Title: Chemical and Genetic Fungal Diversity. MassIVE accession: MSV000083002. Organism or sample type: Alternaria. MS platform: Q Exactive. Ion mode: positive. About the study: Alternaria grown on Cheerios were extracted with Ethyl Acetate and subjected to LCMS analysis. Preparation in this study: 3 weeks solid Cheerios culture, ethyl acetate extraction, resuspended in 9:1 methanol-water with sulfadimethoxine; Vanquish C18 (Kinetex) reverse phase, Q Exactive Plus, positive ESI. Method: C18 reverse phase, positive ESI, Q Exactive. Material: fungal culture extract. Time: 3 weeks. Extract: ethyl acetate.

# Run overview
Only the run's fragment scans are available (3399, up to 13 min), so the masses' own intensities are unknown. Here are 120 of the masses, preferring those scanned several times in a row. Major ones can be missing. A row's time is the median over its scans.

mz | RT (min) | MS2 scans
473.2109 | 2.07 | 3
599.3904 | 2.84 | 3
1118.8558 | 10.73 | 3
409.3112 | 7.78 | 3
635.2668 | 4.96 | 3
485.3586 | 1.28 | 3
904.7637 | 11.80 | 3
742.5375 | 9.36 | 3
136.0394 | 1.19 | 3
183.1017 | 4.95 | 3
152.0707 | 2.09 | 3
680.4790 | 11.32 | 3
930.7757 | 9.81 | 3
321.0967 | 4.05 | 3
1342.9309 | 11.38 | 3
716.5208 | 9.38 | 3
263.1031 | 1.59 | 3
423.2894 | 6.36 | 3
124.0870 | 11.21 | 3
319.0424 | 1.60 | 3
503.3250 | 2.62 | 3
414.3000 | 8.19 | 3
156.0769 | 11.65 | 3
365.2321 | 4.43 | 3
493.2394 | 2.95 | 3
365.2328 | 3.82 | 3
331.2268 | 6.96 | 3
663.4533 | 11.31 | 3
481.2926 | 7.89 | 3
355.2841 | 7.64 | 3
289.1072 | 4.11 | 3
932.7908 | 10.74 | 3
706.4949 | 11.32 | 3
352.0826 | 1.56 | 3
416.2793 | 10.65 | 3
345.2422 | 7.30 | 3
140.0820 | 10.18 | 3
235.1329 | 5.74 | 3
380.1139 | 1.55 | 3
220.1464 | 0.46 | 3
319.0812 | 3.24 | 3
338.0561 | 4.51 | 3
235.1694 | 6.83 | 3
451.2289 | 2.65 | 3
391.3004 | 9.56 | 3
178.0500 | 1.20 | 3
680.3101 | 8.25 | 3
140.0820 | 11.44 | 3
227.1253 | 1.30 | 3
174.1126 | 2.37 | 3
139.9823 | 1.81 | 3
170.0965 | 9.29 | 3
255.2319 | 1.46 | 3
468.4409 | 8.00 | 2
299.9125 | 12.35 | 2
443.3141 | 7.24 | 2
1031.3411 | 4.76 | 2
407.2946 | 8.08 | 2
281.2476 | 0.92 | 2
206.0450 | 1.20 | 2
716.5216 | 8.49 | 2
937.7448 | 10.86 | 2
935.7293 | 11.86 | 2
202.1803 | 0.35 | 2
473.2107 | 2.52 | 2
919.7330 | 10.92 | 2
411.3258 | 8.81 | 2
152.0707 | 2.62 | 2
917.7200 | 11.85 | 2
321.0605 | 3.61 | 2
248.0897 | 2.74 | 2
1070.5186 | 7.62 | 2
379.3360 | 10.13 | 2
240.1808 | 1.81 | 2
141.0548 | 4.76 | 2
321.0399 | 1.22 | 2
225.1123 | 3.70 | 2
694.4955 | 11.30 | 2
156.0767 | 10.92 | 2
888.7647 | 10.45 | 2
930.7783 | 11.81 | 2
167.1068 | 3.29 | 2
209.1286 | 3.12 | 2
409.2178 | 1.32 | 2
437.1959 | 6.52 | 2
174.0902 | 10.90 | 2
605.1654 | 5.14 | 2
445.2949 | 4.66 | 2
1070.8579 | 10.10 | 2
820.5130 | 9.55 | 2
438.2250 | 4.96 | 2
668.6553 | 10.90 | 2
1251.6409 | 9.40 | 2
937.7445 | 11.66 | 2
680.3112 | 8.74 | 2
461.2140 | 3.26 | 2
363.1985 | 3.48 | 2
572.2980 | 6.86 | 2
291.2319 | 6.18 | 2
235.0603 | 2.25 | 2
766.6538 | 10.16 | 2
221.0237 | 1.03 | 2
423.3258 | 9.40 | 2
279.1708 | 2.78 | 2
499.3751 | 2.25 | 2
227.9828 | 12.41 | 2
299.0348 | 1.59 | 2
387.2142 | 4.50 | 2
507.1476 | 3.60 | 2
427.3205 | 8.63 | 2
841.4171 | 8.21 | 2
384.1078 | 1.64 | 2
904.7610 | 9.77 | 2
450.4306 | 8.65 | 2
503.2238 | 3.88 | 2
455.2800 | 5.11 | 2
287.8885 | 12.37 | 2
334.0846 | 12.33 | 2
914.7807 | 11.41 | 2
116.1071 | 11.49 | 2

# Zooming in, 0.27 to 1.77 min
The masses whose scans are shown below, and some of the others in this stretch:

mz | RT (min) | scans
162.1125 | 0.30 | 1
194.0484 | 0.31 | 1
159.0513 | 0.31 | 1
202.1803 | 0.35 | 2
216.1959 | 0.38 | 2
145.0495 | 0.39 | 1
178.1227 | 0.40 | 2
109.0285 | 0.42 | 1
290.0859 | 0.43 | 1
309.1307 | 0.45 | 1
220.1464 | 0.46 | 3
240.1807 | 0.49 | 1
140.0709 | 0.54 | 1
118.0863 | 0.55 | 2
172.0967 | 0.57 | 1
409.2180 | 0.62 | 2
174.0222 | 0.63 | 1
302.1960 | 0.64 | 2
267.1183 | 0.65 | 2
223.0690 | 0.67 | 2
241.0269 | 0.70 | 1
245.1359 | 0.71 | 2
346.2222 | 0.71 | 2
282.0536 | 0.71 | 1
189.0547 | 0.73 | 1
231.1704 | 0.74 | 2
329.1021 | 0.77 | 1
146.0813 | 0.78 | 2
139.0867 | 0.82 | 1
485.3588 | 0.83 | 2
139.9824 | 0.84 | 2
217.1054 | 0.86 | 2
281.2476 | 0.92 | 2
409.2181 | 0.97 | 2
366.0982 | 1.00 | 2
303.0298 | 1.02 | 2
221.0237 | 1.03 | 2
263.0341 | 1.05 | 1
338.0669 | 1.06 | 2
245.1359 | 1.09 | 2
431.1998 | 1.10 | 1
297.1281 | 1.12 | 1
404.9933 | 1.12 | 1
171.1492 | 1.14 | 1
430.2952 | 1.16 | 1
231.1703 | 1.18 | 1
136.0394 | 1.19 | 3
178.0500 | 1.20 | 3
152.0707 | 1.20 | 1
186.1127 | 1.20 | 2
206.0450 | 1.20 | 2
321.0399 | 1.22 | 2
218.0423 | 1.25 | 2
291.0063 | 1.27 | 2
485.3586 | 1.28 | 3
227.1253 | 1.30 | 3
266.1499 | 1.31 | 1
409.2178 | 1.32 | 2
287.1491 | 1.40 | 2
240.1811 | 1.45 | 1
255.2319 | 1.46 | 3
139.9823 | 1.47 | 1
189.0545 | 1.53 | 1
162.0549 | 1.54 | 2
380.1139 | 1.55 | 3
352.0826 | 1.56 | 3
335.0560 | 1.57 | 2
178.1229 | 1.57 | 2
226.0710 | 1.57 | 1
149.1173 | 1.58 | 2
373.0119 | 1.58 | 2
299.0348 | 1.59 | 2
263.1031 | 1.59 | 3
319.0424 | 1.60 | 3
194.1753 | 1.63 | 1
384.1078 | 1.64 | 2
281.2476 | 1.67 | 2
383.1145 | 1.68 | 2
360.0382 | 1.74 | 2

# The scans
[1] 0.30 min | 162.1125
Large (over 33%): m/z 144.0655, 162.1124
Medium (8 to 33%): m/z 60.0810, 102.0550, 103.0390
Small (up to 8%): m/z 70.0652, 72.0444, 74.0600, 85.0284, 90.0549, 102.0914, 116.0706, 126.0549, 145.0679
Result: Composition C7H16NO3+; not identified further. Confidence 1.00.
Peak formulas, by exact mass: 162.1124 precursor; 116.0706 C5H10NO2+; 103.0390 C4H7O3+; 102.0914 C5H12NO+; 102.0550 C4H8NO2+; 90.0549 C3H8NO2+; 85.0284 C4H5O2+; 74.0600 C3H8NO+; 72.0444 C3H6NO+; 70.0652 C4H8N+; 60.0810 C3H10N+

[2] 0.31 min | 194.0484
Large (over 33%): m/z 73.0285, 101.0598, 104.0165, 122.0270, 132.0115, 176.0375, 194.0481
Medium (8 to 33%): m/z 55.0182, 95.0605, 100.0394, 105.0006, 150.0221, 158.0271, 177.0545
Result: Tentative composition C6H12NO4S+. Confidence 0.59.
Peak formulas, by exact mass: 194.0481 precursor; 176.0375 C6H10NO3S+; 158.0271 C6H8NO2S+; 150.0221 C4H8NO3S+; 132.0115 C4H6NO2S+; 122.0270 C3H8NO2S+; 105.0006 C3H5O2S+; 104.0165 C3H6NOS+; 101.0598 C5H9O2+; 100.0394 C4H6NO2+; 73.0285 C3H5O2+; 55.0182 C3H3O+

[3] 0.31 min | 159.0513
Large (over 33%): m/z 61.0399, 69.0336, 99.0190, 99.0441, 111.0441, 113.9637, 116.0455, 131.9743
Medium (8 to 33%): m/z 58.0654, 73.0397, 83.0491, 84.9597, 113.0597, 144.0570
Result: C4H7N4O3+; most likely C4H6N4O3 as [M+H]+. No structure assigned.

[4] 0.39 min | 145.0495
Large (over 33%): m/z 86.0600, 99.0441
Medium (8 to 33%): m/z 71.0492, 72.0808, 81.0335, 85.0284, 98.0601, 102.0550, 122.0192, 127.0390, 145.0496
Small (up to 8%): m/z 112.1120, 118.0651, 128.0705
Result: Composition C6H9O4+; not identified further. Confidence 1.00.
Peak formulas, by exact mass: 145.0496 precursor; 127.0390 C6H7O3+; 99.0441 C5H7O2+; 85.0284 C4H5O2+; 81.0335 C5H5O+; 71.0492 C4H7O+

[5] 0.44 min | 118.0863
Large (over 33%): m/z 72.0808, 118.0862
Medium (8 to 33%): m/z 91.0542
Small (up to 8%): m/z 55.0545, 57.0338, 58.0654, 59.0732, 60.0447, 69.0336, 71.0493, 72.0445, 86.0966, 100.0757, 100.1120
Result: Composition C5H12NO2+; not identified further. Confidence 1.00.
Peak formulas, by exact mass: 118.0862 precursor; 100.0757 C5H10NO+; 72.0808 C4H10N+; 72.0445 C3H6NO+; 71.0493 C4H7O+; 69.0336 C4H5O+; 60.0447 C2H6NO+; 58.0654 C3H8N+; 57.0338 C3H5O+; 55.0545 C4H7+

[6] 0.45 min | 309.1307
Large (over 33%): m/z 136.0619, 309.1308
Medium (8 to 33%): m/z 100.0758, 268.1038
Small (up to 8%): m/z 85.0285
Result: Composition C12H17N6O4+; not identified further. This ion alone may not settle the call. Confidence 0.92.
Peak formulas, by exact mass: 309.1308 precursor; 268.1038 C10H14N5O4+; 136.0619 C5H6N5+; 100.0758 C5H10NO+; 85.0285 C4H5O2+

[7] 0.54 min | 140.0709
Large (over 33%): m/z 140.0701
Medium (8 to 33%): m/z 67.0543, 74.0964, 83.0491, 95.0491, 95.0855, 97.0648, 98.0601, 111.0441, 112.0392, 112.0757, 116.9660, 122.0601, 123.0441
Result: Composition C7H10NO2+; not identified further. Confidence 1.00.
Chance of each structure for C7H9NO2 [M+H]+: 14% Rolziracetam, O=C1CCC2CCC(=O)N12; 9% 4-[amino(hydroxy)methyl]phenol, NC(O)c1ccc(O)cc1; 77% other
Peak formulas, by exact mass: 140.0701 precursor; 123.0441 C7H7O2+; 122.0601 C7H8NO+; 112.0757 C6H10NO+; 112.0392 C5H6NO2+; 111.0441 C6H7O2+; 98.0601 C5H8NO+; 97.0648 C6H9O+; 95.0491 C6H7O+; 83.0491 C5H7O+; 67.0543 C5H7+

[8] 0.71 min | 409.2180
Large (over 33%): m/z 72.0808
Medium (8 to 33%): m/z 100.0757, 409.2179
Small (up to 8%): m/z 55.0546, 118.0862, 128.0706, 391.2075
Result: C17H33N2O9+ fits the precursor's mass; [M+H]+ of C17H32N2O9. Structure not assigned.
Peak formulas, by exact mass: 409.2179 precursor; 391.2075 C17H31N2O8+; 128.0706 C6H10NO2+; 118.0862 C5H12NO2+; 100.0757 C5H10NO+; 72.0808 C4H10N+; 55.0546 C4H7+

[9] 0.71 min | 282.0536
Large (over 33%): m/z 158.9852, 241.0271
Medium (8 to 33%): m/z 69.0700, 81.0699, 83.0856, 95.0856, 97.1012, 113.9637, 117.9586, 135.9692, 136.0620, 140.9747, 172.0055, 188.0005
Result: Reads as iron adduct ion (FeC10H16N3O3+). Confidence 0.75.

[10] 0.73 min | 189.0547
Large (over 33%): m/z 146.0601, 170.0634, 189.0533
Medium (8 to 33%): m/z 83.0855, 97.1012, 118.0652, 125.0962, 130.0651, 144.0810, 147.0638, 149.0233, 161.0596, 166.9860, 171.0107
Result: Composition C11H9O3+; not identified further. May be an in-source fragment. Some main peaks are unassigned, so the spectrum may be mixed.

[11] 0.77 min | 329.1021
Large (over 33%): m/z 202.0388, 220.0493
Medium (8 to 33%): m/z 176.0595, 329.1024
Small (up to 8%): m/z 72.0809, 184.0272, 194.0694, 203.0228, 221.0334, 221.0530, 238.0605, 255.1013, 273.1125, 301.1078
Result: Tentative composition C18H17O6+. This ion alone may not settle the call. Some main peaks are unassigned, so the spectrum may be mixed.

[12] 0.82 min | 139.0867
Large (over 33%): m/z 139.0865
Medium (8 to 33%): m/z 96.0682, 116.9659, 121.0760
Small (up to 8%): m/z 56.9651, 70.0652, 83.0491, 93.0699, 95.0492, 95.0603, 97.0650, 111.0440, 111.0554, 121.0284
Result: Composition C7H11N2O+; not identified further. Confidence 0.93.
Peak formulas, by exact mass: 139.0865 precursor; 121.0760 C7H9N2+; 111.0554 C5H7N2O+; 97.0650 C6H9O+; 95.0603 C5H7N2+; 95.0492 C6H7O+; 83.0491 C5H7O+; 70.0652 C4H8N+

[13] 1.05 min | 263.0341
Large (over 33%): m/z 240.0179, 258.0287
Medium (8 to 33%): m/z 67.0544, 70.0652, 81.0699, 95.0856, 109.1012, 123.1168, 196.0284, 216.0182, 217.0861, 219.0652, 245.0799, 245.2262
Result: Low-mass fragments fit 81.0699 C6H9+, 70.0652 C4H8N+, 67.0544 C5H7+.

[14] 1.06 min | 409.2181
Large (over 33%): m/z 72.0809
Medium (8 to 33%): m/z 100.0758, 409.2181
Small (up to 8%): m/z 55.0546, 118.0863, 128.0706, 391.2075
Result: Formula only (level 4): C17H32N2O9, [M+H]+.
Peak formulas, by exact mass: 409.2181 precursor; 391.2075 C17H31N2O8+; 128.0706 C6H10NO2+; 118.0863 C5H12NO2+; 100.0758 C5H10NO+; 72.0809 C4H10N+; 55.0546 C4H7+

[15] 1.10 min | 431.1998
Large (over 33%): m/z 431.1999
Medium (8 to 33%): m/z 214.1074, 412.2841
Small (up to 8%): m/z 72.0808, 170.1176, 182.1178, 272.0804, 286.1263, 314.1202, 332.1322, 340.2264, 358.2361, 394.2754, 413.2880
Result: Low-mass fragments fit 170.1176 C9H16NO2+, 72.0808 C4H10N+.

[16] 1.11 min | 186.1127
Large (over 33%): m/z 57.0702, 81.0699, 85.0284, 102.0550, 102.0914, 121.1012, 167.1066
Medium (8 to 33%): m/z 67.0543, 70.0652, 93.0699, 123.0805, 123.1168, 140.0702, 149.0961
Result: C9H16NO3+; most likely C9H15NO3 as [M+H]+. No structure assigned. Confidence 0.82.
Chance of each structure for C9H15NO3 [M+H]+: 7% CC(=O)CC(=O)NC(=O)CC(C)C (in silico); 6% 2-methyl-N-(3-oxobutanoyl)butanamide, CCC(C)C(=O)NC(=O)CC(C)=O; 4% N-(3-oxobutanoyl)pentanamide, CCCCC(=O)NC(=O)CC(C)=O; 83% other
Peak formulas, by exact mass: 140.0702 C7H10NO2+; 123.0805 C8H11O+; 102.0914 C5H12NO+; 102.0550 C4H8NO2+; 93.0699 C7H9+; 85.0284 C4H5O2+; 81.0699 C6H9+; 70.0652 C4H8N+; 67.0543 C5H7+; 57.0702 C4H9+

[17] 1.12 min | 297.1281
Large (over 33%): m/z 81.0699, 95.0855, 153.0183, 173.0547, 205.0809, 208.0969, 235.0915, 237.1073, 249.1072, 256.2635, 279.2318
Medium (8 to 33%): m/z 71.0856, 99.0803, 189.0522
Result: Precursor loses C2H4O2 to 237.1073. Low-mass fragments fit 99.0803 C6H11O+, 95.0855 C7H11+, 81.0699 C6H9+, 71.0856 C5H11+.

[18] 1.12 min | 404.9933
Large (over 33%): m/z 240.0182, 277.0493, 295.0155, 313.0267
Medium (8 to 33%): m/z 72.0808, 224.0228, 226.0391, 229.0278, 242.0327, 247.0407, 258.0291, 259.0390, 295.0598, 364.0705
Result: Low-mass fragments fit 72.0808 C4H10N+.

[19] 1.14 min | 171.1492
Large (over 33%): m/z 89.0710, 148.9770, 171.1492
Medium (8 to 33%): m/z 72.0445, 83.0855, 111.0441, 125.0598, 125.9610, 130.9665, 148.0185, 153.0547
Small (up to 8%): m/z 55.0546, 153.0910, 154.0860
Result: Tentatively 3-Cyclohexyl-1,1-dimethylurea, CN(C)C(=O)NC1CCCCC1 or a related isomer (C9H18N2O, [M+H]+).

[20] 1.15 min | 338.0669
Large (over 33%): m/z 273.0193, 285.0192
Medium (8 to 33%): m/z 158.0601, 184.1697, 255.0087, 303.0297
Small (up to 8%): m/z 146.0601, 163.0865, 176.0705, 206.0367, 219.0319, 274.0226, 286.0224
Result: C12H18Cl2N3O4+; most likely C12H14Cl2N2O4 as [M+NH4]+. No structure assigned. Confidence 0.86.
Chance of each structure for C12H14Cl2N2O4 [M+NH4]+: 18% NC(=O)c1ccc(C(O)C(CO)NC(=O)C(Cl)Cl)cc1; 12% O=CNc1ccc(C(O)C(CO)NC(=O)C(Cl)Cl)cc1 (in silico); 70% other
Peak formulas, by exact mass: 303.0297 C12H13Cl2N2O3+; 285.0192 C12H11Cl2N2O2+; 273.0193 C11H11Cl2N2O2+; 255.0087 C11H9Cl2N2O+; 219.0319 C11H8ClN2O+; 206.0367 C11H9ClNO+; 176.0705 C10H10NO2+; 163.0865 C9H11N2O+; 158.0601 C10H8NO+; 146.0601 C9H8NO+

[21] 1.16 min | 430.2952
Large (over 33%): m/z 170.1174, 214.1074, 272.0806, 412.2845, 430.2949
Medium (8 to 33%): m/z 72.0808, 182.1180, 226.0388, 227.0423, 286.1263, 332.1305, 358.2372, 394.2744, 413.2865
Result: Tentatively CCC(C)c1c(O)c(C(=O)C2C3C(C)CC(C)CC3C=CC2C2(C)OC2C)c(O)n1C or a related isomer (C26H39NO4, [M+H]+). Confidence 0.66.
Chance of each structure for C26H39NO4 [M+H]+: 35% CCC(C)c1c(O)c(C(=O)C2C3C(C)CC(C)CC3C=CC2C2(C)OC2C)c(O)n1C; 8% C=C(C(C)O)C1C=CC2CC(C)CC(C)C2C1C(O)=C1C(=O)C(C(C)CC)N(C)C1=O; 4% CC1=CC2CC(C)CC(C)C2C(C(=O)C2=C(O)C(C(C)C)N(C)C2=O)C1C1(C)OC1C; 53% other
Peak formulas, by exact mass: 430.2949 precursor; 412.2845 C26H38NO3+; 394.2744 C26H36NO2+; 358.2372 C22H32NO3+; 214.1074 C10H16NO4+; 182.1180 C10H16NO2+; 170.1174 C9H16NO2+; 72.0808 C4H10N+

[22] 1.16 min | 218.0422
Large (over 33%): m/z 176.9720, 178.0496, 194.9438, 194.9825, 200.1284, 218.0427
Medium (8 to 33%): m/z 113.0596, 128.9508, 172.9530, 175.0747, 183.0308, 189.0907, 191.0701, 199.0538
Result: C9H9NNaO4+; most likely C9H9NO4 as [M+Na]+. No structure assigned.

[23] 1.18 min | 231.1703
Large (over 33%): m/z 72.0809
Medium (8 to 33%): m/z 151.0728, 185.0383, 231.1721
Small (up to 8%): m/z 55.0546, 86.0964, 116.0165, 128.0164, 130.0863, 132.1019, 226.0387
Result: Tentatively H-Ile-Val-OH, CCC(C)C(N)C(=O)NC(C(=O)O)C(C)C or a related isomer (C11H22N2O3, [M+H]+). Confidence 0.59. Class: Carboxylic acids and derivatives.
Peak formulas, by exact mass: 231.1721 precursor; 132.1019 C6H14NO2+; 130.0863 C6H12NO2+; 86.0964 C5H12N+; 72.0809 C4H10N+; 55.0546 C4H7+

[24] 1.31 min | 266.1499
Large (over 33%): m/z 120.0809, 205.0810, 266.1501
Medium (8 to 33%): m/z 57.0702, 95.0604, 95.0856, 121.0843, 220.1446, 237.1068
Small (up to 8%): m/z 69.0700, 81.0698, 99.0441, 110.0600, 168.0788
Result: Precursor loses CH2O2 to 220.1446. Low-mass fragments fit 120.0809 C8H10N+, 110.0600 C6H8NO+, 99.0441 C5H7O2+, 95.0856 C7H11+, 95.0604 C5H7N2+, 81.0698 C6H9+, 69.0700 C5H9+, 57.0702 C4H9+. Possible markers: 120.0809 (phenylalanine immonium).

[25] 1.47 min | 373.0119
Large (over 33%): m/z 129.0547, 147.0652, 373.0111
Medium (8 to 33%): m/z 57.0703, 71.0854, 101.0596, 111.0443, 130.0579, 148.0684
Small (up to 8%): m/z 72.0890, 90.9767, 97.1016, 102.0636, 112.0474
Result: Tentative composition C13H16Cl2KN2O4+. This ion alone may not settle the call. Confidence 0.59.
Peak formulas, by exact mass: 373.0111 precursor; 147.0652 C6H11O4+; 129.0547 C6H9O3+; 111.0443 C6H7O2+; 101.0596 C5H9O2+; 97.1016 C7H13+; 71.0854 C5H11+; 57.0703 C4H9+

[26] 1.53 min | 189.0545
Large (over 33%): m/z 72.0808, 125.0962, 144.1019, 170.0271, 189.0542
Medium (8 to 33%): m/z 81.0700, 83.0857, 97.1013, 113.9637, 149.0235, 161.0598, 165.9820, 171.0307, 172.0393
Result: Precursor loses CO to 161.0598. Low-mass fragments fit 72.0808 C4H10N+.

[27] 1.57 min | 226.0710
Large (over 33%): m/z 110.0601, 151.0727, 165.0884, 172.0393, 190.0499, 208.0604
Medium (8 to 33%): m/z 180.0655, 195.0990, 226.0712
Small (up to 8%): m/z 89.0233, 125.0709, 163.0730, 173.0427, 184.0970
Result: C10H12NO5+; most likely C10H11NO5 as [M+H]+. No structure assigned. Confidence 0.99.
Chance of each structure for C10H11NO5 [M+H]+: 7% O=C(O)CC(O)C(=O)Nc1ccccc1O (in silico); 3% O=C(CC(O)C(=O)O)Nc1ccccc1O (in silico); 90% other
Peak formulas, by exact mass: 226.0712 precursor; 208.0604 C10H10NO4+; 190.0499 C10H8NO3+; 180.0655 C9H10NO3+; 172.0393 C10H6NO2+; 110.0601 C6H8NO+; 89.0233 C3H5O3+

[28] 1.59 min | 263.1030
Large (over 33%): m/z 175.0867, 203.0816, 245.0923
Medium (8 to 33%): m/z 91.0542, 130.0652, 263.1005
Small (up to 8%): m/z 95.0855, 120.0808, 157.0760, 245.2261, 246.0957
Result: C13H15N2O4+; most likely C13H14N2O4 as [M+H]+. No structure assigned. Confidence 0.98.
Chance of each structure for C13H14N2O4 [M+H]+: 46% O=C(O)CC1NC(=O)C(Cc2ccccc2)NC1=O; 54% other
Peak formulas, by exact mass: 263.1005 precursor; 245.0923 C13H13N2O3+; 203.0816 C11H11N2O2+; 175.0867 C10H11N2O+; 157.0760 C10H9N2+; 130.0652 C9H8N+; 120.0808 C8H10N+; 95.0855 C7H11+; 91.0542 C7H7+

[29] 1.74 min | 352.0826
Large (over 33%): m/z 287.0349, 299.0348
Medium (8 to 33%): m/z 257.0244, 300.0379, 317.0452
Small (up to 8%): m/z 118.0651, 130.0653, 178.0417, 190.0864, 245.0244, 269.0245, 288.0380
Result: Tentatively CC(=O)Nc1ccc(C(O)C(CO)NC(=O)C(Cl)Cl)cc1 (C13H16Cl2N2O4, [M+NH4]+). Confidence 0.67. Class: Benzene and substituted derivatives.
Chance of each structure for C13H16Cl2N2O4 [M+NH4]+: 67% CC(=O)Nc1ccc(C(O)C(CO)NC(=O)C(Cl)Cl)cc1; 3% CC(=O)Nc1cccc(C(O)C(CO)NC(=O)C(Cl)Cl)c1 (in silico); 30% other
Peak formulas, by exact mass: 317.0452 C13H15Cl2N2O3+; 299.0348 C13H13Cl2N2O2+; 287.0349 C12H13Cl2N2O2+; 269.0245 C12H11Cl2N2O+; 257.0244 C11H11Cl2N2O+; 245.0244 C10H11Cl2N2O+; 190.0864 C11H12NO2+; 178.0417 C10H9ClN+; 130.0653 C9H8N+; 118.0651 C8H8N+

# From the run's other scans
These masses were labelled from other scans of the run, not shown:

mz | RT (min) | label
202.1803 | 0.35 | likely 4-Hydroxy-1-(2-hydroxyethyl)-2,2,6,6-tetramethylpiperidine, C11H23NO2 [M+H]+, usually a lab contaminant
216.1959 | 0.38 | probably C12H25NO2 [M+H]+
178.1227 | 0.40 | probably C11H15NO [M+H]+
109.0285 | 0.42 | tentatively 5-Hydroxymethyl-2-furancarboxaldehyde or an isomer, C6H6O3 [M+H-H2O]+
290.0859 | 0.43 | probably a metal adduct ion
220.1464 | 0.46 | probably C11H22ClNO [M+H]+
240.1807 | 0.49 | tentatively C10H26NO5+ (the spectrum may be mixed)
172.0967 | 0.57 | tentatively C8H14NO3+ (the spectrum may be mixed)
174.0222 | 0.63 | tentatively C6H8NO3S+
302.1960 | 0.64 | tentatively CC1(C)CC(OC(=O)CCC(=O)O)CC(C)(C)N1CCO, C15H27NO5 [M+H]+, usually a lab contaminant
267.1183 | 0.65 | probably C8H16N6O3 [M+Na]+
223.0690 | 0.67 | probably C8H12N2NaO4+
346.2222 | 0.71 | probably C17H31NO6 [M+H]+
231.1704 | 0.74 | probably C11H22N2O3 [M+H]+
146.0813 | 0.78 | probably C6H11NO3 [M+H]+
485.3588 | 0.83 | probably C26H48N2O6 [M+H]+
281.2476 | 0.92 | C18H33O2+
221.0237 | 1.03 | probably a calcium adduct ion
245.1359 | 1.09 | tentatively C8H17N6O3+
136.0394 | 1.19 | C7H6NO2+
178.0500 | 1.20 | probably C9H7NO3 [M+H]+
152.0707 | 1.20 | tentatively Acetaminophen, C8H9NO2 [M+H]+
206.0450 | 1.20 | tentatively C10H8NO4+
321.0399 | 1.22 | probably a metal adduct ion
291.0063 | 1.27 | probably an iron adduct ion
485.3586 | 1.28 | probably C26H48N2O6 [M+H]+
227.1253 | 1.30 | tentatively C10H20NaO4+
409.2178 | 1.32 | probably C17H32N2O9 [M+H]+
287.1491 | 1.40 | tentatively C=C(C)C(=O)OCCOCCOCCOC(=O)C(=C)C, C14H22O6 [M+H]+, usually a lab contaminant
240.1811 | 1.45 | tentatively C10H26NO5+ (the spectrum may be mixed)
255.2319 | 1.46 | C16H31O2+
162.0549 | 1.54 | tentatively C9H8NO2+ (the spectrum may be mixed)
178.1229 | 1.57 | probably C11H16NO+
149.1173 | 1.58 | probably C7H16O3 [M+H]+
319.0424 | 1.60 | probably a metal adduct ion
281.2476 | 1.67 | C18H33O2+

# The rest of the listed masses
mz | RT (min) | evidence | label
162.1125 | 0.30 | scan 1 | C7H16NO3+
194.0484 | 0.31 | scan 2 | tentatively C6H12NO4S+
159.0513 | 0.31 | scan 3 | probably C4H6N4O3 [M+H]+
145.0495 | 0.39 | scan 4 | C6H9O4+
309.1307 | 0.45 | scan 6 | probably C12H17N6O4+
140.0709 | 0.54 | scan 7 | C7H10NO2+
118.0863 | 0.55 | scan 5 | C5H12NO2+
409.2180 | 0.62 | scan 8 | probably C17H32N2O9 [M+H]+
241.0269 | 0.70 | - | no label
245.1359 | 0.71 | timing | probably [M+H]+ of the molecule that gives 267.1183 (C8H16N6O3)
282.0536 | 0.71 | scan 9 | probably an iron adduct ion
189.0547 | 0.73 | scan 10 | probably C11H9O3+ (the spectrum may be mixed)
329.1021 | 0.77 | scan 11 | tentatively C18H17O6+ (the spectrum may be mixed)
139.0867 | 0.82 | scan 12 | C7H11N2O+
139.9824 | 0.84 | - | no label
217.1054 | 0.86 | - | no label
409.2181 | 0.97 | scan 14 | probably C17H32N2O9 [M+H]+
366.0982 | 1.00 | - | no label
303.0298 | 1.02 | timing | probably [M+H-H2O]+ of the molecule that gives 338.0669 (C12H14Cl2N2O4)
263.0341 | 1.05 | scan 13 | no label
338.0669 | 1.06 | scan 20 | probably C12H14Cl2N2O4 [M+NH4]+
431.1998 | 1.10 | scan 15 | no label
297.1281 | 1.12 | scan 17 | no label
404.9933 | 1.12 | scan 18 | no label
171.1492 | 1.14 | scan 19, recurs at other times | tentatively 3-Cyclohexyl-1,1-dimethylurea or an isomer, C9H18N2O [M+H]+ (perhaps background, or a peak's tail)
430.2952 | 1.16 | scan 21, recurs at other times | tentatively CCC(C)c1c(O)c(C(=O)C2C3C(C)CC(C)CC3C=CC2C2(C)OC2C)c(O)n1C or an isomer, C26H39NO4 [M+H]+ (perhaps background, or a peak's tail)
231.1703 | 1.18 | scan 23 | tentatively H-Ile-Val-OH or an isomer, C11H22N2O3 [M+H]+
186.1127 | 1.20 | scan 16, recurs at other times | probably C9H15NO3 [M+H]+ (perhaps background, or a peak's tail)
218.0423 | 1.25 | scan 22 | probably C9H9NO4 [M+Na]+
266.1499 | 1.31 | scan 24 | no label
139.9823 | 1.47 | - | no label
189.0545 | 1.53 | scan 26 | no label
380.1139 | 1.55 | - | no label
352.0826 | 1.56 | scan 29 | tentatively CC(=O)Nc1ccc(C(O)C(CO)NC(=O)C(Cl)Cl)cc1, C13H16Cl2N2O4 [M+NH4]+
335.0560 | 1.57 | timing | probably [M+H]+ of the molecule that gives 352.0826 (tentatively CC(=O)Nc1ccc(C(O)C(CO)NC(=O)C(Cl)Cl)cc1)
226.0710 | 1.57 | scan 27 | probably C10H11NO5 [M+H]+
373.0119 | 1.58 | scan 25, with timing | probably [M+K]+ of the molecule that gives 352.0826 (tentatively CC(=O)Nc1ccc(C(O)C(CO)NC(=O)C(Cl)Cl)cc1)
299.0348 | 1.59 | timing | probably [M+H-2H2O]+ of the molecule that gives 352.0826 (tentatively CC(=O)Nc1ccc(C(O)C(CO)NC(=O)C(Cl)Cl)cc1)
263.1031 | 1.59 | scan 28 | probably C13H14N2O4 [M+H]+
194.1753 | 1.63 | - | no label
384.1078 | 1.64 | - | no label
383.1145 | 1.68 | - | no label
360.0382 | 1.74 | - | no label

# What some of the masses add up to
- At 0.65 min, 2 masses probably come from one molecule, C8H16N6O3: 267.1183 [M+Na]+ and 245.1359 [M+H]+.
- At 1.06 min, 2 masses probably come from one molecule, C12H14Cl2N2O4: 338.0669 [M+NH4]+ and 303.0298 [M+H-H2O]+.
- At 1.56 min, 4 masses probably come from one molecule, tentatively CC(=O)Nc1ccc(C(O)C(CO)NC(=O)C(Cl)Cl)cc1 (C13H16Cl2N2O4): 352.0826 [M+NH4]+, 335.0560 [M+H]+, 373.0119 [M+K]+ and 299.0348 [M+H-2H2O]+.